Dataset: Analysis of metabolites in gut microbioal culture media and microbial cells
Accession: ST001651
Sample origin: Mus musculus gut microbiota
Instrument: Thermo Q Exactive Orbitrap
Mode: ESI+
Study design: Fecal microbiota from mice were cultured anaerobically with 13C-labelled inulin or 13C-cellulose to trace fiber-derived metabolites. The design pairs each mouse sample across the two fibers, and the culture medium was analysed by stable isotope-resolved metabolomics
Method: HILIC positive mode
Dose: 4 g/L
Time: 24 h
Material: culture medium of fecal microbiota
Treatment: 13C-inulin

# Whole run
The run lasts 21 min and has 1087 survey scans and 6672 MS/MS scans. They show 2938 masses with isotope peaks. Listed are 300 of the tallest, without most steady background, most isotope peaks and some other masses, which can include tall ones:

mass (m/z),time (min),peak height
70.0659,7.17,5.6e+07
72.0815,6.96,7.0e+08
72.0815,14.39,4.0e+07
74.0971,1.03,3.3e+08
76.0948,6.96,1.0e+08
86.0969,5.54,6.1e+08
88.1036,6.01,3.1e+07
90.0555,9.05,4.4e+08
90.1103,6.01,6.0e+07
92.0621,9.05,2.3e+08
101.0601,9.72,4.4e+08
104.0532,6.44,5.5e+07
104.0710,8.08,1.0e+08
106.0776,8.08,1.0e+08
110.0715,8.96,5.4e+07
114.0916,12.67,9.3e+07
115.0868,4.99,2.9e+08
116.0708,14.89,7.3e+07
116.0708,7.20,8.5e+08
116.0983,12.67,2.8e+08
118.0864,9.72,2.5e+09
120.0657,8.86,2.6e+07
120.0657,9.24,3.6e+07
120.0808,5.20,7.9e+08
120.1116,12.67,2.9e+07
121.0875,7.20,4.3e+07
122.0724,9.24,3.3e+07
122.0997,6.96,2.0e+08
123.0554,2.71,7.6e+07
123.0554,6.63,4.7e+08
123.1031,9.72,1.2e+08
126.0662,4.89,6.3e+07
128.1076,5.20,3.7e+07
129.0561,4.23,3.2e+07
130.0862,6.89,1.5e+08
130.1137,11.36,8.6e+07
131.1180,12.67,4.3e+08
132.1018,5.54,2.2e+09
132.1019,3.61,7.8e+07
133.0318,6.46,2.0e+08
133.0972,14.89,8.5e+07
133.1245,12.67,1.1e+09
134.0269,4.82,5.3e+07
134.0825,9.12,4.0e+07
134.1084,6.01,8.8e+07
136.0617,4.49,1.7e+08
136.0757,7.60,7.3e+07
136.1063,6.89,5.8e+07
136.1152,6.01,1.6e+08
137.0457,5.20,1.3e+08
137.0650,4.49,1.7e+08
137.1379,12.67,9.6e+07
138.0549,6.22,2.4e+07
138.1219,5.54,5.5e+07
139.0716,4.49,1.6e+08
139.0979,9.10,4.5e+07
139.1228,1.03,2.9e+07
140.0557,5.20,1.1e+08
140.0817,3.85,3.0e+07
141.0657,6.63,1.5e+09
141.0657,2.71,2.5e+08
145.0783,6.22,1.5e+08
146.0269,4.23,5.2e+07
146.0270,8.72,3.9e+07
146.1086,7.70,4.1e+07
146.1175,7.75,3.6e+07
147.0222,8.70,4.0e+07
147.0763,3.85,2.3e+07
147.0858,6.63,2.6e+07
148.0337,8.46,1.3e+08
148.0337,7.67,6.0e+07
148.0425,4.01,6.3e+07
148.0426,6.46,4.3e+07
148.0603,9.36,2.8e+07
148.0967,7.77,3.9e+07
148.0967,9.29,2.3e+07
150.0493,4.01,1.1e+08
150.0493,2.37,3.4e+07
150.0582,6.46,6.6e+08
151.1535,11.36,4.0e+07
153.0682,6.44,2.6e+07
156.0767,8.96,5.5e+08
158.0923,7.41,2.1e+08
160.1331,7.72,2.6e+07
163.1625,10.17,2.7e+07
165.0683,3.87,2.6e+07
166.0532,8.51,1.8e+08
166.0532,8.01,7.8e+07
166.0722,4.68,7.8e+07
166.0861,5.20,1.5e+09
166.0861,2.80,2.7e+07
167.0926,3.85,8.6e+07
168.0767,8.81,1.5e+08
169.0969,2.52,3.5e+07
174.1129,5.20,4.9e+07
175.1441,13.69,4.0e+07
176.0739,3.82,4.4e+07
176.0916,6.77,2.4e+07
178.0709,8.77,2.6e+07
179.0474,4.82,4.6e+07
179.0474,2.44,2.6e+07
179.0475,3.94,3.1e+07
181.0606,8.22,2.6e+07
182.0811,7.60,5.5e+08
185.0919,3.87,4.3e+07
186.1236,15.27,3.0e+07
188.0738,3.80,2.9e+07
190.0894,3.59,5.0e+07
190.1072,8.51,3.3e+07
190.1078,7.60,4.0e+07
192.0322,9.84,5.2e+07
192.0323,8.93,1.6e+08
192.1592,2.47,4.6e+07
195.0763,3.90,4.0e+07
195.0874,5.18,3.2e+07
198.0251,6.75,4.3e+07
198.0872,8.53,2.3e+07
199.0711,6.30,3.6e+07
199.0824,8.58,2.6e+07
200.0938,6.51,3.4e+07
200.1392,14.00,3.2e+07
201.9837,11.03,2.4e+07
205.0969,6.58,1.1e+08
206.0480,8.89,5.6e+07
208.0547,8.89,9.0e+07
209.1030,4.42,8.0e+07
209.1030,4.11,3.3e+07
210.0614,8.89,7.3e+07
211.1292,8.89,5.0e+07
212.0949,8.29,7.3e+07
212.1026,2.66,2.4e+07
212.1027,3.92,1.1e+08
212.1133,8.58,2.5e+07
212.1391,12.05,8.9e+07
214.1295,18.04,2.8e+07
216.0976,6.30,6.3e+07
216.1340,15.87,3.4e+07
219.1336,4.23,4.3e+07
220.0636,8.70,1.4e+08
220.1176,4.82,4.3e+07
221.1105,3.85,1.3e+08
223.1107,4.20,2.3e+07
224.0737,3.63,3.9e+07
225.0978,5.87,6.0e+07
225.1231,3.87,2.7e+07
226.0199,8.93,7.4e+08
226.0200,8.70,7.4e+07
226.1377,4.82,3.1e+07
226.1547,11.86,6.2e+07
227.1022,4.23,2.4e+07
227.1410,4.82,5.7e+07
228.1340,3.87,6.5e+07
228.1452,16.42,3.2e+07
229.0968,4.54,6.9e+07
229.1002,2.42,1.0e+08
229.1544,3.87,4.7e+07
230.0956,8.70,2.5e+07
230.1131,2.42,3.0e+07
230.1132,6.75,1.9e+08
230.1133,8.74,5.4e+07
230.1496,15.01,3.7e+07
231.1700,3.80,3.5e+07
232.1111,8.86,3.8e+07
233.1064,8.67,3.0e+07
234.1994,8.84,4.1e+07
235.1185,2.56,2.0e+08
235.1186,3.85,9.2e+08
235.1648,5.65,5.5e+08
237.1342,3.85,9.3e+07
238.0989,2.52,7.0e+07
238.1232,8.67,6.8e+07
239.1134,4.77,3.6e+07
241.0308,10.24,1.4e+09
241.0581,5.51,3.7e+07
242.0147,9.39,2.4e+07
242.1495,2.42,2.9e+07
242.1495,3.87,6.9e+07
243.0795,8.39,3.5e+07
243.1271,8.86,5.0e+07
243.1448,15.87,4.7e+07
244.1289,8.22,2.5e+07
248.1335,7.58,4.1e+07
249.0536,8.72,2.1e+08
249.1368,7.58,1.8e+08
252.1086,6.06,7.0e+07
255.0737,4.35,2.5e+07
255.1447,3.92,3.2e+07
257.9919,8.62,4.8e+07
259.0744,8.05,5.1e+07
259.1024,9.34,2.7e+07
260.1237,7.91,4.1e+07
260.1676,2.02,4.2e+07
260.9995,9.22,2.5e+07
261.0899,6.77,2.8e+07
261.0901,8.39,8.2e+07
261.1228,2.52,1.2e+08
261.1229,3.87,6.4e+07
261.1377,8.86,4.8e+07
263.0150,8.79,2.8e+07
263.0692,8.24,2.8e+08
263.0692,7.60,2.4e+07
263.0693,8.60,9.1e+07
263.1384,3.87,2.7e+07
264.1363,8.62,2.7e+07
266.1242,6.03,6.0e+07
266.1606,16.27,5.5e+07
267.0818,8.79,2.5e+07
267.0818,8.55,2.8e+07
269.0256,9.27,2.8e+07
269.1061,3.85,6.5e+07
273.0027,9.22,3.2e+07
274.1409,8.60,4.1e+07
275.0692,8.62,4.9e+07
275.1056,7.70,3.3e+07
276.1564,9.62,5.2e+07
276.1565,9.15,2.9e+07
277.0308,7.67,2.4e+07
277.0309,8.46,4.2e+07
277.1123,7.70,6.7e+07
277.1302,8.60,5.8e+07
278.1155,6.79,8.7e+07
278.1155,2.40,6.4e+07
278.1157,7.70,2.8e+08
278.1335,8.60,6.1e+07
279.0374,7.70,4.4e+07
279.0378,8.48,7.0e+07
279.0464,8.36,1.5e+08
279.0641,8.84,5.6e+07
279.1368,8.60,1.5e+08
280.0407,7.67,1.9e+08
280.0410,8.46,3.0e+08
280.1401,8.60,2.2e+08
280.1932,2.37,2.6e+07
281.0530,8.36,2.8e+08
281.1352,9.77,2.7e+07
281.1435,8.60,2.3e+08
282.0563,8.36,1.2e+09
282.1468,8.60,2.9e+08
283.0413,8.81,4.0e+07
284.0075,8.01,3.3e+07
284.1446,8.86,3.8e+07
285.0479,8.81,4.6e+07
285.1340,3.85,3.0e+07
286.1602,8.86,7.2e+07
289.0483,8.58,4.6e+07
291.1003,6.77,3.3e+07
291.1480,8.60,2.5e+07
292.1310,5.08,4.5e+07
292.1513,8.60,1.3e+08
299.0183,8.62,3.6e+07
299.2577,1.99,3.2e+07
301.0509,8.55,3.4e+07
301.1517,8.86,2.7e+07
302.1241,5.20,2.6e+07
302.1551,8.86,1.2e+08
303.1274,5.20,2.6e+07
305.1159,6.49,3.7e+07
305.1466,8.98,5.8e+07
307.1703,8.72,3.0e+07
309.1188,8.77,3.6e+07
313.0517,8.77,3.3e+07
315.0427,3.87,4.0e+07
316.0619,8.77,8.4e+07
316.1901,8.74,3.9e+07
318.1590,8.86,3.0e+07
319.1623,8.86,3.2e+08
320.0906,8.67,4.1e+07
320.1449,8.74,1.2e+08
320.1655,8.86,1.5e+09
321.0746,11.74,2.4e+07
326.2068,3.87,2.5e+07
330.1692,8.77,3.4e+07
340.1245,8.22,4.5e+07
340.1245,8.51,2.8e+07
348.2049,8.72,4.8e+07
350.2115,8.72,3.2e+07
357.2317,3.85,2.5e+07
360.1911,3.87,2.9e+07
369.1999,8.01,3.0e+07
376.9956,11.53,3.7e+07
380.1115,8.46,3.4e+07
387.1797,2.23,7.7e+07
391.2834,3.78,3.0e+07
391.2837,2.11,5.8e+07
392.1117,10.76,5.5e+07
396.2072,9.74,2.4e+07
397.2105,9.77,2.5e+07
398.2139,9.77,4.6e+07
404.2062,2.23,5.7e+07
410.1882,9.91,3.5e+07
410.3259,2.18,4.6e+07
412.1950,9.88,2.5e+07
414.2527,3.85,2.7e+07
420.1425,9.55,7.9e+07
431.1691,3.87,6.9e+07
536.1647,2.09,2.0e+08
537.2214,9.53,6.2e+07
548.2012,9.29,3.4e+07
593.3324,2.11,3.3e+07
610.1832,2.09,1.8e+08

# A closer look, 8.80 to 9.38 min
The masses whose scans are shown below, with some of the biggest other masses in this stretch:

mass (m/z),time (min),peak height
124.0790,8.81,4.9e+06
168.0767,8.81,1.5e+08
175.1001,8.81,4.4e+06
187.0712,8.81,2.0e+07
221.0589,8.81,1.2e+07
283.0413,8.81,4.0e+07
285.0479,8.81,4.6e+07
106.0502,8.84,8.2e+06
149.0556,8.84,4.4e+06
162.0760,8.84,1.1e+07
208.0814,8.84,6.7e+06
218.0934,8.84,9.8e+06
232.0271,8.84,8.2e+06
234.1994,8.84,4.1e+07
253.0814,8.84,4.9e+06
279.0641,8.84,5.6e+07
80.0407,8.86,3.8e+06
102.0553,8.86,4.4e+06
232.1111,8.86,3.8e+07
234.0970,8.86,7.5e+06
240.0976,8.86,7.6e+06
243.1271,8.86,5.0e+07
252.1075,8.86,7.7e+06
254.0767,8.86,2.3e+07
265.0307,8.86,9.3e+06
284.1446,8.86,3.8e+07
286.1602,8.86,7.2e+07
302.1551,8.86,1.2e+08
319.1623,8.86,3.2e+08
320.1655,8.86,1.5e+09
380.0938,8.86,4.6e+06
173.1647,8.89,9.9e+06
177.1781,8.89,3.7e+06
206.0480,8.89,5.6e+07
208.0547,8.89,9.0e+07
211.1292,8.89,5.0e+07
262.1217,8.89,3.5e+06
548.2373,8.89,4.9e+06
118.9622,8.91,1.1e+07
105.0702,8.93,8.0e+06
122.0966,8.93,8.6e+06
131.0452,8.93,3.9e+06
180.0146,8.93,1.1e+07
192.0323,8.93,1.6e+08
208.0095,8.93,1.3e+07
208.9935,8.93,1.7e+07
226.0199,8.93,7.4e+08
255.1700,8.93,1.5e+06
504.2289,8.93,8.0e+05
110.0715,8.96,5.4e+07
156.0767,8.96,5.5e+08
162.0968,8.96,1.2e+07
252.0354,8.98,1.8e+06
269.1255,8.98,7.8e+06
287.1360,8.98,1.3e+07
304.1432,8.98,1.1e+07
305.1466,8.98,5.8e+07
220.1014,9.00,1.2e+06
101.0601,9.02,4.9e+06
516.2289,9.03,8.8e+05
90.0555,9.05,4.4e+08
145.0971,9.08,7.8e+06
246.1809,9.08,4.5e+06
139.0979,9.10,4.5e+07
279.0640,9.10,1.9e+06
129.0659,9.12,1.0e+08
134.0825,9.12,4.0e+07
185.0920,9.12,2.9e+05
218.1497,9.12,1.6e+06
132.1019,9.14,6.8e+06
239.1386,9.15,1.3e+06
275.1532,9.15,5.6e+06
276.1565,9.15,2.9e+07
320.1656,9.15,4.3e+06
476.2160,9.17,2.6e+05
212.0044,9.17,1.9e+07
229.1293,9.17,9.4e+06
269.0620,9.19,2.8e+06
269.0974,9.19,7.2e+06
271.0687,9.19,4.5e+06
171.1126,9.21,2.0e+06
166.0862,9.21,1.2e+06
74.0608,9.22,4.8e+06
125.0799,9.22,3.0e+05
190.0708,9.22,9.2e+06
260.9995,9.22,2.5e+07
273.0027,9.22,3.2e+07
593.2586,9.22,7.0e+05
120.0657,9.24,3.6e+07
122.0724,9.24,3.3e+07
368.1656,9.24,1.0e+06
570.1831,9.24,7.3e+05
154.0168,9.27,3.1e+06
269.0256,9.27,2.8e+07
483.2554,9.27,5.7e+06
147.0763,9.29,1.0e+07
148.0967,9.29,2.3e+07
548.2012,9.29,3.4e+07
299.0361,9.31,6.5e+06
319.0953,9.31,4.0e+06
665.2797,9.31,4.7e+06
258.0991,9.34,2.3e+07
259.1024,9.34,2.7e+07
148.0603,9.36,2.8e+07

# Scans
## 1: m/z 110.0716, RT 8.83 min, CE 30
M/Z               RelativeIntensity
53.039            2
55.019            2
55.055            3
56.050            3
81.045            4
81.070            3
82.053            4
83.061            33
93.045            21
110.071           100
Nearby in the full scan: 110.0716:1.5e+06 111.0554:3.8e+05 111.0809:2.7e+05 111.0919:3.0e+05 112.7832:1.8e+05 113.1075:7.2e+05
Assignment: The ion is C5H8N3+. (p = 1.00).
Fragment ions:
m/z 110.071 C5H8N3+ precursor
m/z 93.045 C5H5N2+ (loss of NH3)
m/z 83.061 C4H7N2+ (loss of HCN)
m/z 81.045 C4H5N2+ (loss of CH3N)
m/z 56.050 C3H6N+ (loss of C2H2N2)
m/z 55.055 C4H7+ (loss of CHN3)
m/z 53.039 C4H5+ (loss of CH3N3)

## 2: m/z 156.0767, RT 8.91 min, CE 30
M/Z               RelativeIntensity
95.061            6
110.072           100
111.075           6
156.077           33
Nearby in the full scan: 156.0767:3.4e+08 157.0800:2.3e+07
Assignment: histidine, NC(Cc1c[nH]cn1)C(=O)O; C6H9N3O2, [M+H]+. No standard was run. (p = 0.91). Likely class: Carboxylic acids and derivatives.
Fragment ions:
m/z 156.077 C6H10N3O2+ precursor
m/z 110.072 C5H8N3+ histidine immonium
m/z 95.061 C5H7N2+ (loss of CH3NO2)
Chance of each structure for C6H9N3O2 [M+H]+:
histidine, NC(Cc1c[nH]cn1)C(=O)O: 0.91
not listed: 0.09

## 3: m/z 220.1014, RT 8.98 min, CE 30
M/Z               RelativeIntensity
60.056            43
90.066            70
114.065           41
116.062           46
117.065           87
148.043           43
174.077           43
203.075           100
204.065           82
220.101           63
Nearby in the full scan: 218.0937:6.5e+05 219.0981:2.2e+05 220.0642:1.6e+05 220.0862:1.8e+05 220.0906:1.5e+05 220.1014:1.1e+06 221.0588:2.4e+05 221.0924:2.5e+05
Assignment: Losses from the precursor: NH3 to 203.075. No confident formula. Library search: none.

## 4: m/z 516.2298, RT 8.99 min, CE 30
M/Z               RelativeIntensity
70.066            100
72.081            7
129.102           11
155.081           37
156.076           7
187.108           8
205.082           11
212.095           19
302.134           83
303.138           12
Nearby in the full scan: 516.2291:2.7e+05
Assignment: Tentative composition C21H34N5O10+. The call may need more than this one scan. (p = 0.67).
Fragment ions:
m/z 302.134 C12H20N3O6+
m/z 212.095 C13H12N2O+•
m/z 205.082 C7H13N2O5+
m/z 187.108 C8H15N2O3+
m/z 156.076 C6H10N3O2+
m/z 155.081 C7H11N2O2+
m/z 129.102 C6H13N2O+
m/z 72.081 C4H10N+
m/z 70.066 C4H8N+

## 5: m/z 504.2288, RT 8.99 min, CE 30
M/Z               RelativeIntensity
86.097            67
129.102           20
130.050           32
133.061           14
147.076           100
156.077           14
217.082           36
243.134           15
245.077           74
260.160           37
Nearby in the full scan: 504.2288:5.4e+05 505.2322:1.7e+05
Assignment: C20H34N5O10+; most likely C20H33N5O10 as [M+H]+. No structure assigned. (p = 0.96). Likely class: Polypeptides.
Fragment ions:
m/z 260.160 C11H22N3O4+
m/z 245.077 C9H13N2O6+
m/z 243.134 C11H19N2O4+
m/z 217.082 C8H13N2O5+
m/z 156.077 C6H10N3O2+
m/z 147.076 C5H11N2O3+
m/z 133.061 C4H9N2O3+
m/z 130.050 C5H8NO3+
m/z 129.102 C6H13N2O+
m/z 86.097 C5H12N+
Chance of each structure for C20H33N5O10 [M+H]+:
CC(C)CC(NC(=O)C(CCC(=O)O)NC(=O)C(N)CC(=O)O)C(=O)NC(CCC(N)=O)C(=O)O (in silico): 0.11
CCC(C)C(NC(=O)C(CCC(=O)O)NC(=O)C(N)CC(=O)O)C(=O)NC(CCC(N)=O)C(=O)O (in silico): 0.03
not listed: 0.86

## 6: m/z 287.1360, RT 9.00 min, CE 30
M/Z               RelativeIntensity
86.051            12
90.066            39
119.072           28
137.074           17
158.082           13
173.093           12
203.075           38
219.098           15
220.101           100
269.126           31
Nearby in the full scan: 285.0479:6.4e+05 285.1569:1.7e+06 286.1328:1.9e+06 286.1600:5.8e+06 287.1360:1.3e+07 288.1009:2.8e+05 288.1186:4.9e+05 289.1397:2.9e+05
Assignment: Losses from the precursor: H2O to 269.126. Small ions: 158.082 C7H12NO3+. No confident formula. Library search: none.

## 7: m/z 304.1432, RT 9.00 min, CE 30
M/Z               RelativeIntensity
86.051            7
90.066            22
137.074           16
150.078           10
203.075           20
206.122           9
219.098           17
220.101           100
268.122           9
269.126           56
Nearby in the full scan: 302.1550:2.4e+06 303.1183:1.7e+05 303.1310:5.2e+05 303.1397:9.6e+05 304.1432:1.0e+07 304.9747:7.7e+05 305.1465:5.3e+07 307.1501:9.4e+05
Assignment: No confident formula. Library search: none.

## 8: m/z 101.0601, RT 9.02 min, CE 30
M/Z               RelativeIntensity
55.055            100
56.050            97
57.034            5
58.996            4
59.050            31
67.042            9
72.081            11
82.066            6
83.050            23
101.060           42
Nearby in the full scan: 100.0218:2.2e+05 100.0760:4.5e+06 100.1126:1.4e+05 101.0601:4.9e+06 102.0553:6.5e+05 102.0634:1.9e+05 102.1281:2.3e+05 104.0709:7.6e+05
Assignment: The ion is C5H9O2+. Possibly formed in the source. (p = 1.00).
Fragment ions:
m/z 101.060 C5H9O2+ precursor
m/z 83.050 C5H7O+ (loss of H2O)
m/z 59.050 C3H7O+ (loss of C2H2O)
m/z 57.034 C3H5O+ (loss of C2H4O)
m/z 55.055 C4H7+ (loss of CH2O2)

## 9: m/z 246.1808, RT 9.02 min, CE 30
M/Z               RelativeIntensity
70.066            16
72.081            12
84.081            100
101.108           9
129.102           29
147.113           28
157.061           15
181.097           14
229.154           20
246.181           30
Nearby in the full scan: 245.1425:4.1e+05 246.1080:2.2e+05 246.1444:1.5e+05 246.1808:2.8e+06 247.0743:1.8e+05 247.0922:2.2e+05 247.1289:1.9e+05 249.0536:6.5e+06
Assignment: C11H24N3O3+; most likely C11H23N3O3 as [M+H]+. No structure assigned. (p = 0.98). Likely class: Carboxylic acids and derivatives.
Fragment ions:
m/z 246.181 C11H24N3O3+ precursor
m/z 229.154 C11H21N2O3+ (loss of NH3)
m/z 147.113 C6H15N2O2+ (loss of C5H9NO)
m/z 129.102 C6H13N2O+
m/z 101.108 C5H13N2+
m/z 84.081 C5H10N+
m/z 72.081 C4H10N+
m/z 70.066 C4H8N+
Chance of each structure for C11H23N3O3 [M+H]+:
Lysylvaline, CC(C)C(NC(=O)C(N)CCCCN)C(=O)O: 0.12
not listed: 0.88

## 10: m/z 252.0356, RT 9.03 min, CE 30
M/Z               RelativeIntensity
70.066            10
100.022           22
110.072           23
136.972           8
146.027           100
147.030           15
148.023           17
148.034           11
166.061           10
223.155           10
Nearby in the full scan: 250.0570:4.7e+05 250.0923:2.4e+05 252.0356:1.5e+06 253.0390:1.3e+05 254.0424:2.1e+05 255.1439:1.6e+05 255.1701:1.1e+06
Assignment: Ranked ion formulas (unconfirmed): C8H14NO4S2+ 0.21. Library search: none.

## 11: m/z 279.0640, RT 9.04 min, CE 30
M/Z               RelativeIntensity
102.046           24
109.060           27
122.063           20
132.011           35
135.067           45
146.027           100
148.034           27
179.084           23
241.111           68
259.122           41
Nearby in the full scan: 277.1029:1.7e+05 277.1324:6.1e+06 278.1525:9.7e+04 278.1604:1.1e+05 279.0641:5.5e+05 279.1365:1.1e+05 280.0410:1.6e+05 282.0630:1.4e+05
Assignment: The ion is C9H15N2O6S+. This scan alone may not settle the call.

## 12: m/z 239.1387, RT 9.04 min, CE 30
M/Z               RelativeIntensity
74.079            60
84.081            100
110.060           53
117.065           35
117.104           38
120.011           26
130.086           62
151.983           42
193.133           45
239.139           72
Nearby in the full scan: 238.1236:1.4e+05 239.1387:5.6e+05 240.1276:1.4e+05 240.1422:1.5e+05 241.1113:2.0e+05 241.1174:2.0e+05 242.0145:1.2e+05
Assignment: The ion is C12H19N2O3+. (p = 0.92). Likely class: Carboxylic acids and derivatives.
Fragment ions:
m/z 239.139 C12H19N2O3+ precursor
m/z 193.133 C11H17N2O+ (loss of CH2O2)
m/z 130.086 C6H12NO2+
m/z 117.065 C4H9N2O2+
m/z 110.060 C6H8NO+
m/z 84.081 C5H10N+

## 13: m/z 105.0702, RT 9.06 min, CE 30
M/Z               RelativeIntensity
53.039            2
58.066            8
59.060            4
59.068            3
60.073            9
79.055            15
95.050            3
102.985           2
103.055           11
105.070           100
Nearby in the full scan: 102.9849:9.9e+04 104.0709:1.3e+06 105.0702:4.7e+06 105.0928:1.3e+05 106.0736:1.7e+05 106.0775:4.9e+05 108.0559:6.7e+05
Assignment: Tentative composition C8H9+.

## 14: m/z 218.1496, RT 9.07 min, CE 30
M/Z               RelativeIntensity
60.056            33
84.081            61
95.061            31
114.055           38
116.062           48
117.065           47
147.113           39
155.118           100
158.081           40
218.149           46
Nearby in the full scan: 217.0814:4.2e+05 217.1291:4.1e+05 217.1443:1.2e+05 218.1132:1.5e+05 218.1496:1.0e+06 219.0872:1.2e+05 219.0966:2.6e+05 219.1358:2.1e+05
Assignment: The ion is C9H20N3O3+. (p = 0.94).
Fragment ions:
m/z 218.149 C9H20N3O3+ precursor
m/z 158.081 C7H12NO3+ (loss of C2H8N2)
m/z 155.118 C8H15N2O+ (loss of CH5NO2)
m/z 147.113 C6H15N2O2+ (loss of C3H5NO)
m/z 117.065 C4H9N2O2+
m/z 114.055 C5H8NO2+
m/z 95.061 C5H7N2+
m/z 84.081 C5H10N+

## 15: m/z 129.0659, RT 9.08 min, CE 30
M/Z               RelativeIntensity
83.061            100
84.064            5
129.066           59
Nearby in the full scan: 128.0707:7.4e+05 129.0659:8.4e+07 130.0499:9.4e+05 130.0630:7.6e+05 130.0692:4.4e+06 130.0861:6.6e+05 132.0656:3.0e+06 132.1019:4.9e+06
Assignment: The ion is C5H9N2O2+. (p = 1.00). Likely class: Carboxylic acids and derivatives.
Fragment ions:
m/z 129.066 C5H9N2O2+ precursor
m/z 83.061 C4H7N2+ (loss of CH2O2)

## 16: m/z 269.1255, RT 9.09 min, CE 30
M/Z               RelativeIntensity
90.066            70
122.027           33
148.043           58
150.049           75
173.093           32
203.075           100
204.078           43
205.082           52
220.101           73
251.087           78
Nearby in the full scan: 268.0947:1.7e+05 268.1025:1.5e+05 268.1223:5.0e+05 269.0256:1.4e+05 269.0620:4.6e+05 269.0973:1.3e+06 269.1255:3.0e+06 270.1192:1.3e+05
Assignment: Small ions: 173.093 C7H13N2O3+. No confident formula. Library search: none.

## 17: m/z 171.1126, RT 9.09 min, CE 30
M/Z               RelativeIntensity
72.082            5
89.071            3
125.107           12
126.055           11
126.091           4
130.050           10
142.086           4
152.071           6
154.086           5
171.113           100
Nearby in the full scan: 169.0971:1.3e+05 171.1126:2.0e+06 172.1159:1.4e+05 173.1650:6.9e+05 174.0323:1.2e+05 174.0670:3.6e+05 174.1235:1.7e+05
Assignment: The ion is C8H15N2O2+. (p = 0.99).
Fragment ions:
m/z 171.113 C8H15N2O2+ precursor
m/z 154.086 C8H12NO2+ (loss of NH3)
m/z 142.086 C7H12NO2+ (loss of CH3N)
m/z 126.091 C7H12NO+ (loss of CH3NO)
m/z 126.055 C6H8NO2+ (loss of C2H7N)
m/z 125.107 C7H13N2+ (loss of CH2O2)
m/z 89.071 C3H9N2O+ (loss of C5H6O)
m/z 72.082 C4H10N+ (loss of C4H5NO2)

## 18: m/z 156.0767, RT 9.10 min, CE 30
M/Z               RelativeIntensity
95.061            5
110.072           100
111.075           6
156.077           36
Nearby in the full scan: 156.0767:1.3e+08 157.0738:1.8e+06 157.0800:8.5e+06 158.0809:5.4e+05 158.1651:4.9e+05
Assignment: histidine, NC(Cc1c[nH]cn1)C(=O)O; C6H9N3O2, [M+H]+. No standard was run. (p = 0.91). Likely class: Carboxylic acids and derivatives.
Fragment ions:
m/z 156.077 C6H10N3O2+ precursor
m/z 110.072 C5H8N3+ histidine immonium
m/z 95.061 C5H7N2+ (loss of CH3NO2)
Chance of each structure for C6H9N3O2 [M+H]+:
histidine, NC(Cc1c[nH]cn1)C(=O)O: 0.91
not listed: 0.09

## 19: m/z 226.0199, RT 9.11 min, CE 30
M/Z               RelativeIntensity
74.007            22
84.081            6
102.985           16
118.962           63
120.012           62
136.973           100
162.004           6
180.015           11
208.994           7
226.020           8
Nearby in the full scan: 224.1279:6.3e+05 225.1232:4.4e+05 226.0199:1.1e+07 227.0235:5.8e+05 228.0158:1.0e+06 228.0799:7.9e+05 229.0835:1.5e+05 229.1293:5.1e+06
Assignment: The ion is C6H12NO4S2+. (p = 1.00). Likely class: Carboxylic acids and derivatives.
Fragment ions:
m/z 226.020 C6H12NO4S2+ precursor
m/z 208.994 C6H9O4S2+ (loss of NH3)
m/z 180.015 C5H10NO2S2+ (loss of CH2O2)
m/z 162.004 C5H8NOS2+ (loss of CH2O2 + H2O)
m/z 136.973 C3H5O2S2+ (loss of C3H7NO2)
m/z 120.012 C3H6NO2S+
m/z 118.962 C3H3OS2+
m/z 102.985 C3H3O2S+
m/z 84.081 C5H10N+
m/z 74.007 C2H4NS+

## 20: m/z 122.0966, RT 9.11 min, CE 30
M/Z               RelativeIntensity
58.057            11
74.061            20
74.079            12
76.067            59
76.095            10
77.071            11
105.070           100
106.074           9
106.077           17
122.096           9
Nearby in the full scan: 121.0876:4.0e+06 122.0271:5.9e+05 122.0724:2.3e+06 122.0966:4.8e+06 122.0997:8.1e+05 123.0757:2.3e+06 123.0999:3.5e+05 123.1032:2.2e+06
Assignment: The ion is C8H12N+.

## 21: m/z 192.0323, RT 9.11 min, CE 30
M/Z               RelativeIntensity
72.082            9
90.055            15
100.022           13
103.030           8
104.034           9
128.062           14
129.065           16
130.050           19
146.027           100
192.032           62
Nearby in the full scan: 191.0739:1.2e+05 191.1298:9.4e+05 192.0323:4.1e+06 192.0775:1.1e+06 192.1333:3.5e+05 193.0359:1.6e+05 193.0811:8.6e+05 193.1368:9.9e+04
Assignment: C6H10NO4S+; most likely C6H9NO4S as [M+H]+. No structure assigned. (p = 0.86). Likely class: Carboxylic acids and derivatives.
Fragment ions:
m/z 192.032 C6H10NO4S+ precursor
m/z 146.027 C5H8NO2S+ (loss of CH2O2)
m/z 130.050 C5H8NO3+ (loss of CH2OS)
m/z 104.034 C3H6NO3+ (loss of C3H4OS)
m/z 100.022 C4H6NS+ (loss of C2H4O4)
m/z 90.055 C3H8NO2+
m/z 72.082 C4H10N+
Chance of each structure for C6H9NO4S [M+H]+:
2-methyl-1,3-thiazolidine-2,4-dicarboxylic acid, CC1(C(=O)O)NC(C(=O)O)CS1: 0.10
thiomorpholine-3,5-dicarboxylic acid, O=C(O)C1CSCC(C(=O)O)N1: 0.08
not listed: 0.82

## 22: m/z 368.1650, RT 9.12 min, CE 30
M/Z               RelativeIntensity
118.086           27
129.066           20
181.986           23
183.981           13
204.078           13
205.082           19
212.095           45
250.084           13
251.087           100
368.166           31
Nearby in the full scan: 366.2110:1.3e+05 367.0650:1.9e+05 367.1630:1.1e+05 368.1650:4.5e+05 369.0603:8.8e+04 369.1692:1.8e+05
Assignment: Small ions: 129.066 C5H9N2O2+, 118.086 C5H12NO2+. No confident formula. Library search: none.

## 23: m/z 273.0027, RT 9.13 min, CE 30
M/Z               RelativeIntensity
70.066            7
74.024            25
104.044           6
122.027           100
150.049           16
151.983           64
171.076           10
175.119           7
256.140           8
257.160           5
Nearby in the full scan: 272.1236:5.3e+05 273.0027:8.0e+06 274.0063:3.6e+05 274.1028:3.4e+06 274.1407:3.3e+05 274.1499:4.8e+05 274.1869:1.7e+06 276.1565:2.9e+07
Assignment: C6H13N2O4S3+; most likely C6H12N2O4S3 as [M+H]+. No structure assigned. (p = 0.91). Likely class: Carboxylic acids and derivatives.
Fragment ions:
m/z 151.983 C3H6NO2S2+
m/z 122.027 C3H8NO2S+
m/z 74.024 C2H4NO2+
m/z 70.066 C4H8N+
Chance of each structure for C6H12N2O4S3 [M+H]+:
Bis(2-amino-2-carboxyethyl)trisulfide, NC(CSSSCC(N)C(=O)O)C(=O)O: 0.48
NC(CSSC(S)C(N)C(=O)O)C(=O)O: 0.03
NC(CSSCC(N)(S)C(=O)O)C(=O)O: 0.03
not listed: 0.46

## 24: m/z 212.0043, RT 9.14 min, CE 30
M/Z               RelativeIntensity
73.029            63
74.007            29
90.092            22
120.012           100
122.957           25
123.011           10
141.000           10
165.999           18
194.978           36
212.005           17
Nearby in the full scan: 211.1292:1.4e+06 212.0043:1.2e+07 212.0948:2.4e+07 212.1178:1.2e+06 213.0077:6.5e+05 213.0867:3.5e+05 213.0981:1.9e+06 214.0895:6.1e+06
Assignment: C5H10NO4S2+; most likely C5H9NO4S2 as [M+H]+. No structure assigned. (p = 0.92). Likely class: Carboxylic acids and derivatives.
Fragment ions:
m/z 212.005 C5H10NO4S2+ precursor
m/z 194.978 C5H7O4S2+ (loss of NH3)
m/z 165.999 C4H8NO2S2+ (loss of CH2O2)
m/z 123.011 C3H7O3S+ (loss of C2H3NOS)
m/z 122.957 C2H3O2S2+ (loss of C3H7NO2)
m/z 120.012 C3H6NO2S+ (loss of C2H4O2S)
m/z 74.007 C2H4NS+
m/z 73.029 C3H5O2+
Chance of each structure for C5H9NO4S2 [M+H]+:
2-amino-3-(carboxymethyldisulfanyl)propanoic acid, NC(CSSCC(=O)O)C(=O)O: 0.40
2-amino-3-(methoxycarbonyldisulfanyl)propanoic acid, COC(=O)SSCC(N)C(=O)O: 0.10
not listed: 0.50

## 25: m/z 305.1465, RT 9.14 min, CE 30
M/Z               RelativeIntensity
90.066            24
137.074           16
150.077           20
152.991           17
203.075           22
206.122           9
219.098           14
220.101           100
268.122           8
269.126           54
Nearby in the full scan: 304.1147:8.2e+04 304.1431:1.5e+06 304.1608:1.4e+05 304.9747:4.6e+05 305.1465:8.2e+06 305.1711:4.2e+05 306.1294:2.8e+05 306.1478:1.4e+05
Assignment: Losses from the precursor: 2 H2O to 269.126. No confident formula. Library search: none.

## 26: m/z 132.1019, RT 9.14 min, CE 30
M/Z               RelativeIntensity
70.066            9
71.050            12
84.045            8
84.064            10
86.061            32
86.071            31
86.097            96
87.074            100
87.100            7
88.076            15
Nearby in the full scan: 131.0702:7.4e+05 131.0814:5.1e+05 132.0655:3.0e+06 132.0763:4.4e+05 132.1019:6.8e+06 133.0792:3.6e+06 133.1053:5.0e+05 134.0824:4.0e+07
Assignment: The ion is C6H14NO2+. (p = 1.00).
Fragment ions:
m/z 86.097 C5H12N+ (loss of CH2O2)
m/z 86.061 C4H8NO+ (loss of C2H6O)
m/z 84.045 C4H6NO+
m/z 71.050 C4H7O+ (loss of C2H7NO)
m/z 70.066 C4H8N+ (loss of C2H6O2)
Chance of each structure for C6H13NO2 [M+H]+:
Leucine, CC(C)CC(N)C(=O)O: 0.08
Isoleucine, CCC(C)C(N)C(=O)O: 0.06
2-(propylamino)propanoic acid, CCCNC(C)C(=O)O: 0.04
not listed: 0.82

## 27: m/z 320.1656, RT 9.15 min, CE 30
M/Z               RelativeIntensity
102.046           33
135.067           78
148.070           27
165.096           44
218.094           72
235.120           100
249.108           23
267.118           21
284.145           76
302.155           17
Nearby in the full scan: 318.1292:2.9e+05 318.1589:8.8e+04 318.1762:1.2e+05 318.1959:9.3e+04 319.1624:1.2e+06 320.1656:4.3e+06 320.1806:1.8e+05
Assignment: Losses from the precursor: H2O to 302.155, 2 H2O to 284.145. No confident formula. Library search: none.

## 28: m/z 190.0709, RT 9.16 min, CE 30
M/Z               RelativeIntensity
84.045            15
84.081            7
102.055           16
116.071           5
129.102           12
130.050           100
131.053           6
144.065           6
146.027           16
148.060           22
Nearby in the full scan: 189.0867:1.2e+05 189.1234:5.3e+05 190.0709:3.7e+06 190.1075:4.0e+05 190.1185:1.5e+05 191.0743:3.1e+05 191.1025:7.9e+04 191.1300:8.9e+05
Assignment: C7H12NO5+; most likely C7H11NO5 as [M+H]+. No structure assigned. (p = 0.99).
Fragment ions:
m/z 148.060 C5H10NO4+ (loss of C2H2O)
m/z 144.065 C6H10NO3+ (loss of CH2O2)
m/z 130.050 C5H8NO3+ (loss of C2H4O2)
m/z 116.071 C5H10NO2+ (loss of C2H2O3)
m/z 102.055 C4H8NO2+ (loss of C3H4O3)
m/z 84.081 C5H10N+
m/z 84.045 C4H6NO+
Chance of each structure for C7H11NO5 [M+H]+:
N-acetyl-dl-glutamic acid, CC(=O)NC(CCC(=O)O)C(=O)O: 0.49
not listed: 0.51

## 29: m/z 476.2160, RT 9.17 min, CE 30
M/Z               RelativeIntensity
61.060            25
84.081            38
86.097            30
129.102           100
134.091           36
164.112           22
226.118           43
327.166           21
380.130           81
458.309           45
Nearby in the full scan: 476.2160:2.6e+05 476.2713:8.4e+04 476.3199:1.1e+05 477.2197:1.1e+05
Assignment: Small ions: 86.097 C5H12N+, 84.081 C5H10N+. No confident formula. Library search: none.

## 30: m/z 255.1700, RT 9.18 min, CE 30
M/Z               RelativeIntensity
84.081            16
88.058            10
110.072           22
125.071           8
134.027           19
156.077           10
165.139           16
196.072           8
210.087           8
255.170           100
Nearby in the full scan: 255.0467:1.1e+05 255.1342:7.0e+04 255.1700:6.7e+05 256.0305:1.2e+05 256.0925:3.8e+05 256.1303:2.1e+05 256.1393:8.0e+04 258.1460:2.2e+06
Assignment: Small ions: 165.139 C10H17N2+, 84.081 C5H10N+. No confident formula. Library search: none.

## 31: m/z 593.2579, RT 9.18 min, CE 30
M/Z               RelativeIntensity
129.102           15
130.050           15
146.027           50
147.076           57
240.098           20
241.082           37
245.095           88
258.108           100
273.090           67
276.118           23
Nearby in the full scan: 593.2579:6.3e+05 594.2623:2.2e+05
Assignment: Small ions: 147.076 C5H11N2O3+, 130.050 C5H8NO3+. No confident formula. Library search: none.

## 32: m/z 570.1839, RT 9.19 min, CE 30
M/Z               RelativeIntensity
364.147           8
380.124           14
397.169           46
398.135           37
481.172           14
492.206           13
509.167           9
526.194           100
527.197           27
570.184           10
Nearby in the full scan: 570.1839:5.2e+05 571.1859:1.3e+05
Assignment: C21H33N5NaO10S+; most likely C21H33N5O10S as [M+Na]+. No structure assigned. Another ion of the same compound would help confirm this. (p = 0.72).
Fragment ions:
m/z 570.184 C21H33N5NaO10S+ precursor
m/z 526.194 C20H33N5NaO8S+ (loss of CO2)
m/z 509.167 C20H30N4NaO8S+ (loss of CH3NO2)
m/z 492.206 C20H31N5NaO8+ (loss of CH2O2S)
m/z 481.172 C19H30N4NaO7S+ (loss of C2H3NO3)

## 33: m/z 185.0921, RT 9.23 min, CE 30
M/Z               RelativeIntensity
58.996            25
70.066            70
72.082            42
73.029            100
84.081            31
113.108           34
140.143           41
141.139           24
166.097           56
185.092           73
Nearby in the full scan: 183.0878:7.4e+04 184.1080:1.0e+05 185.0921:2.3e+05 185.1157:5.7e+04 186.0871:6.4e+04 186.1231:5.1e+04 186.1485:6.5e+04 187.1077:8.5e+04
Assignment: C8H13N2O3+; most likely C8H12N2O3 as [M+H]+. No structure assigned. (p = 0.73).
Fragment ions:
m/z 185.092 C8H13N2O3+ precursor
m/z 113.108 C6H13N2+ (loss of C2O3)
m/z 84.081 C5H10N+
m/z 73.029 C3H5O2+
m/z 72.082 C4H10N+
m/z 70.066 C4H8N+

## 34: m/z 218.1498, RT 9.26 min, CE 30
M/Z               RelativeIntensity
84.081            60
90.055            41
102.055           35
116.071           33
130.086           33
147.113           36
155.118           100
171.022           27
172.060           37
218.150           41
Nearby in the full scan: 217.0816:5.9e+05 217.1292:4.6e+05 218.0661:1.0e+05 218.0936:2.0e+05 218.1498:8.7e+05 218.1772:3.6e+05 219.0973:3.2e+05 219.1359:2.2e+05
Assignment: The ion is C9H20N3O3+. (p = 0.94).
Fragment ions:
m/z 218.150 C9H20N3O3+ precursor
m/z 155.118 C8H15N2O+ (loss of CH5NO2)
m/z 147.113 C6H15N2O2+ (loss of C3H5NO)
m/z 130.086 C6H12NO2+ (loss of C3H8N2O)
m/z 116.071 C5H10NO2+
m/z 102.055 C4H8NO2+
m/z 90.055 C3H8NO2+
m/z 84.081 C5H10N+

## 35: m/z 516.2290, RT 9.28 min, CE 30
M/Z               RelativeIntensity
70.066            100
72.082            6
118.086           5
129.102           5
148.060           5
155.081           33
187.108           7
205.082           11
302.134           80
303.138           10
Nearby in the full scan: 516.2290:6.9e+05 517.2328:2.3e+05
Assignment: Small ions: 118.086 C5H12NO2+, 72.082 C4H10N+, 70.066 C4H8N+. No confident formula. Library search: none.

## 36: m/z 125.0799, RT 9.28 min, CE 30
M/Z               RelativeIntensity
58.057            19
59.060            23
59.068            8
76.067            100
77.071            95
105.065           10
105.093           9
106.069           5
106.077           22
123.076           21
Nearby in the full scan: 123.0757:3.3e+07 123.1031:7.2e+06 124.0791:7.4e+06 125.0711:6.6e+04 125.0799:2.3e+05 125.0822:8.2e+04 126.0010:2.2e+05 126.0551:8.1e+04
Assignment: Small ions: 77.071 C2H9N2O+, 59.060 C2H7N2+. No confident formula. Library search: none. The spectrum may be mixed.

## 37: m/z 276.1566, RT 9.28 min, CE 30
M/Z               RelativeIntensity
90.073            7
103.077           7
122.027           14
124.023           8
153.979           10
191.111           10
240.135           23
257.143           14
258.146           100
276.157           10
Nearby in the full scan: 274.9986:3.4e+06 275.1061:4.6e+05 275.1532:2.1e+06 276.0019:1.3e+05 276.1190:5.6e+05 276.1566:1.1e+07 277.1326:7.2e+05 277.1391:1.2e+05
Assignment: Losses from the precursor: H2O to 258.146, 2 H2O to 240.135. Ranked ion formulas (unconfirmed): C14H23NNaO3+ 0.15; C11H22N3O5+ 0.10. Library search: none.

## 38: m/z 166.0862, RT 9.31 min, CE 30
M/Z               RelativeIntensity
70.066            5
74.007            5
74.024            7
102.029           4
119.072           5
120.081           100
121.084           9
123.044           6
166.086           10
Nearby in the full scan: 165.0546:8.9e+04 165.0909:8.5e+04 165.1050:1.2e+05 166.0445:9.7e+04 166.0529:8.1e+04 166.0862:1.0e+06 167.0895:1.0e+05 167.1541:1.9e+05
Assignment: [M+H]+ of C9H11NO2, probably Phenylalanine, NC(Cc1ccccc1)C(=O)O. (p = 0.88). Likely class: Carboxylic acids and derivatives.
Fragment ions:
m/z 166.086 C9H12NO2+ precursor
m/z 123.044 C7H7O2+ (loss of C2H5N)
m/z 120.081 C8H10N+ phenylalanine immonium
m/z 74.024 C2H4NO2+ (loss of C7H8)
m/z 70.066 C4H8N+ (loss of C5H4O2)
Chance of each structure for C9H11NO2 [M+H]+:
Phenylalanine, NC(Cc1ccccc1)C(=O)O: 0.88
not listed: 0.12

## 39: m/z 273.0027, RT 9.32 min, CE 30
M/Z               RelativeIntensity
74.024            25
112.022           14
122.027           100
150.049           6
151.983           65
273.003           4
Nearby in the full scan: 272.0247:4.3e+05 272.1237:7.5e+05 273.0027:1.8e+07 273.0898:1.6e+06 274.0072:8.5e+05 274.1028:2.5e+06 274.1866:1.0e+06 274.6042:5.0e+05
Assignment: C6H13N2O4S3+; most likely C6H12N2O4S3 as [M+H]+. No structure assigned. (p = 0.93). Likely class: Carboxylic acids and derivatives.
Fragment ions:
m/z 273.003 C6H13N2O4S3+ precursor
m/z 151.983 C3H6NO2S2+
m/z 122.027 C3H8NO2S+
m/z 112.022 C5H6NS+
m/z 74.024 C2H4NO2+
Chance of each structure for C6H12N2O4S3 [M+H]+:
Bis(2-amino-2-carboxyethyl)trisulfide, NC(CSSSCC(N)C(=O)O)C(=O)O: 0.48
NC(CSSC(S)C(N)C(=O)O)C(=O)O: 0.03
NC(CSSCC(N)(S)C(=O)O)C(=O)O: 0.03
not listed: 0.46

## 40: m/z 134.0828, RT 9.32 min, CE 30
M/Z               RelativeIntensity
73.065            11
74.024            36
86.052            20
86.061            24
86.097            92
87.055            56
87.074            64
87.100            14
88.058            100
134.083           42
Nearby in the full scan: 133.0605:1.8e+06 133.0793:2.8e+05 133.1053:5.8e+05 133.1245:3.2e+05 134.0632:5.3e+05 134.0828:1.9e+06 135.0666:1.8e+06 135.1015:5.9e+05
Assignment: Small ions: 86.097 C5H12N+, 86.061 C4H8NO+, 74.024 C2H4NO2+, 73.065 C4H9O+. No confident formula. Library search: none.

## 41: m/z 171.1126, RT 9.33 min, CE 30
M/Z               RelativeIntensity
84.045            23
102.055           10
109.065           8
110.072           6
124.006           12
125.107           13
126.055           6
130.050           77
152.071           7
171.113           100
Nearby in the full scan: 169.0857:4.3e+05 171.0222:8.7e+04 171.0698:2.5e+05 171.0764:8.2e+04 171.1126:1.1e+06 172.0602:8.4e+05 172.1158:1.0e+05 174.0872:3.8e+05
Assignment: The ion is C8H15N2O2+.

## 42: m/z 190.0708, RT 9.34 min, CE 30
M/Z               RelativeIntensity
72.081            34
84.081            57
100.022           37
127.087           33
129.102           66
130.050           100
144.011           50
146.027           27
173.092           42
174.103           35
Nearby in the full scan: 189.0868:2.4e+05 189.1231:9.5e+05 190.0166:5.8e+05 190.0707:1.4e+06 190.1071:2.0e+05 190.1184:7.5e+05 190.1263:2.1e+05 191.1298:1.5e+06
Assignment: The ion is C7H12NO5+. Another ion of the same compound would help confirm this. Much of the strong signal is not assigned to this ion. The spectrum may be mixed.

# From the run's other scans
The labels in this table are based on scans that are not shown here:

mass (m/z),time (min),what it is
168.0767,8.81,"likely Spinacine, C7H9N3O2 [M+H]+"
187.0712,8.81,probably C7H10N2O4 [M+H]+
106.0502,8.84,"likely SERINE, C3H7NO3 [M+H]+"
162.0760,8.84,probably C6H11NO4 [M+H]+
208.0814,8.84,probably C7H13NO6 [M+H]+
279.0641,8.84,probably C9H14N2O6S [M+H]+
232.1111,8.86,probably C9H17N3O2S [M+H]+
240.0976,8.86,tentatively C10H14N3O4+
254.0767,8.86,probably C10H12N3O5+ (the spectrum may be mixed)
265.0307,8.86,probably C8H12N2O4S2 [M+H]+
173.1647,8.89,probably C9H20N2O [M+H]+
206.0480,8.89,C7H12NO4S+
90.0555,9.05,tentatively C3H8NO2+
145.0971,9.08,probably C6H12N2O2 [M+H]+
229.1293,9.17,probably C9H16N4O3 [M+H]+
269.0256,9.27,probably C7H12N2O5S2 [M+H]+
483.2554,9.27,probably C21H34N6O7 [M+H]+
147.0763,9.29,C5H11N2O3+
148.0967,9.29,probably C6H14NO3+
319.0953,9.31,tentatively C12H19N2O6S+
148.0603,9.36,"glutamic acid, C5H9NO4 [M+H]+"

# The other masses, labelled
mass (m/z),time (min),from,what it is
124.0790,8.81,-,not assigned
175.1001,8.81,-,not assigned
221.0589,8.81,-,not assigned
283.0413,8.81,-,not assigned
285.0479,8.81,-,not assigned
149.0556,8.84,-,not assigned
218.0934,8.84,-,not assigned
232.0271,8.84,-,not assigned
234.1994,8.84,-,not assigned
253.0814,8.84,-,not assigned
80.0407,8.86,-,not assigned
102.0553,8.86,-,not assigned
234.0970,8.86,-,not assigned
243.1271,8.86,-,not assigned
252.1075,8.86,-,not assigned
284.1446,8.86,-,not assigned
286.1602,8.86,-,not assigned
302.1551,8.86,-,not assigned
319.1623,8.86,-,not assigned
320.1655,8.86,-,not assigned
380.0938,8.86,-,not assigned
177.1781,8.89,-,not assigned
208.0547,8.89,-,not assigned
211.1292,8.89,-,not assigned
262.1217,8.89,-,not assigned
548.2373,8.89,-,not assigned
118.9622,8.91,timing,probably an in-source fragment of the molecule that gives 226.0199 (C6H11NO4S2)
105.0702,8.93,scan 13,tentatively C8H9+
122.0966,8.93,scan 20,probably C8H12N+
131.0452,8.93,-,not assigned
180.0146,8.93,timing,probably an in-source fragment of the molecule that gives 226.0199 (C6H11NO4S2)
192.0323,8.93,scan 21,probably C6H9NO4S [M+H]+
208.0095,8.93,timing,probably [M+H-H2O]+ of the molecule that gives 226.0199 (C6H11NO4S2)
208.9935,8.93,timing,probably [M+H-NH3]+ of the molecule that gives 226.0199 (C6H11NO4S2)
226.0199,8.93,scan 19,"C6H12NO4S2+, which with 208.0095, 208.9935, 118.9622 and 180.0146 fits [M+H]+ of C6H11NO4S2"
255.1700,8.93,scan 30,not assigned
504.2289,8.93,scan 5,probably C20H33N5O10 [M+H]+
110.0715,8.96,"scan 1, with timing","C5H8N3+, probably an in-source fragment of the molecule that gives 156.0767 (histidine)"
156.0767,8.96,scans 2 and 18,"histidine, C6H9N3O2 [M+H]+"
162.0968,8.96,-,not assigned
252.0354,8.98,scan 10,not assigned
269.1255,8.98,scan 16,not assigned
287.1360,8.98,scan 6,not assigned
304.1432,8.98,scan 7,not assigned
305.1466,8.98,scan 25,not assigned
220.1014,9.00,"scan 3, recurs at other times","not assigned (perhaps background, or a peak's tail)"
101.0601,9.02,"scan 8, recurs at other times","C5H9O2+ (perhaps background, or a peak's tail)"
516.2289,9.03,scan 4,tentatively C21H34N5O10+
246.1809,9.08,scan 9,probably C11H23N3O3 [M+H]+
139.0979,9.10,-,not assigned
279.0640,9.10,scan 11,probably C9H15N2O6S+
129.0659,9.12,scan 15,C5H9N2O2+
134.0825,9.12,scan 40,not assigned
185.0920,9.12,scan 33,probably C8H12N2O3 [M+H]+
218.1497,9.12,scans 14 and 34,C9H20N3O3+
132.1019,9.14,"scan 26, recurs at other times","C6H14NO2+ (perhaps background, or a peak's tail)"
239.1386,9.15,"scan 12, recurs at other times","C12H19N2O3+ (perhaps background, or a peak's tail)"
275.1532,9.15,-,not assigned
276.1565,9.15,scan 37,not assigned
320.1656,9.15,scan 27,not assigned
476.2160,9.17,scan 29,not assigned
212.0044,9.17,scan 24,probably C5H9NO4S2 [M+H]+
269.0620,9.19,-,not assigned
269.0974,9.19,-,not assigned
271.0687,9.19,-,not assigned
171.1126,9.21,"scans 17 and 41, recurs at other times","C8H15N2O2+ (perhaps background, or a peak's tail)"
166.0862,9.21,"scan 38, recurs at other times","likely Phenylalanine, C9H11NO2 [M+H]+ (perhaps background, or a peak's tail)"
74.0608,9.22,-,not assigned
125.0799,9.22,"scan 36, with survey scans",probably an isotope peak of 123.0757
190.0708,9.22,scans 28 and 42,probably C7H11NO5 [M+H]+
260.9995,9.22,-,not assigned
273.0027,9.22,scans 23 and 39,probably C6H12N2O4S3 [M+H]+
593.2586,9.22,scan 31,not assigned
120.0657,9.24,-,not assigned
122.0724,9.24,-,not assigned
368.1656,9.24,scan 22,not assigned
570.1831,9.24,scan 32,probably C21H33N5O10S [M+Na]+
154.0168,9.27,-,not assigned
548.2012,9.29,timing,probably [M+H]+ of the molecule that gives 570.1831 (C21H33N5O10S)
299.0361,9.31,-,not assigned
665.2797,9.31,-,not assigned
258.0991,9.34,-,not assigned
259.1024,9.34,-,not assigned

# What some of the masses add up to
- At 8.93 min, 5 masses probably come from one molecule, C6H11NO4S2: 226.0199 [M+H]+, 208.0095 [M+H-H2O]+, 208.9935 [M+H-NH3]+, 118.9622 fragment and 180.0146 fragment.
- At 8.96 min, 2 masses probably come from one molecule, histidine (C6H9N3O2): 156.0767 [M+H]+ and 110.0715 fragment.
- At 9.24 min, 2 masses probably come from one molecule, C21H33N5O10S: 570.1831 [M+Na]+ and 548.2012 [M+H]+.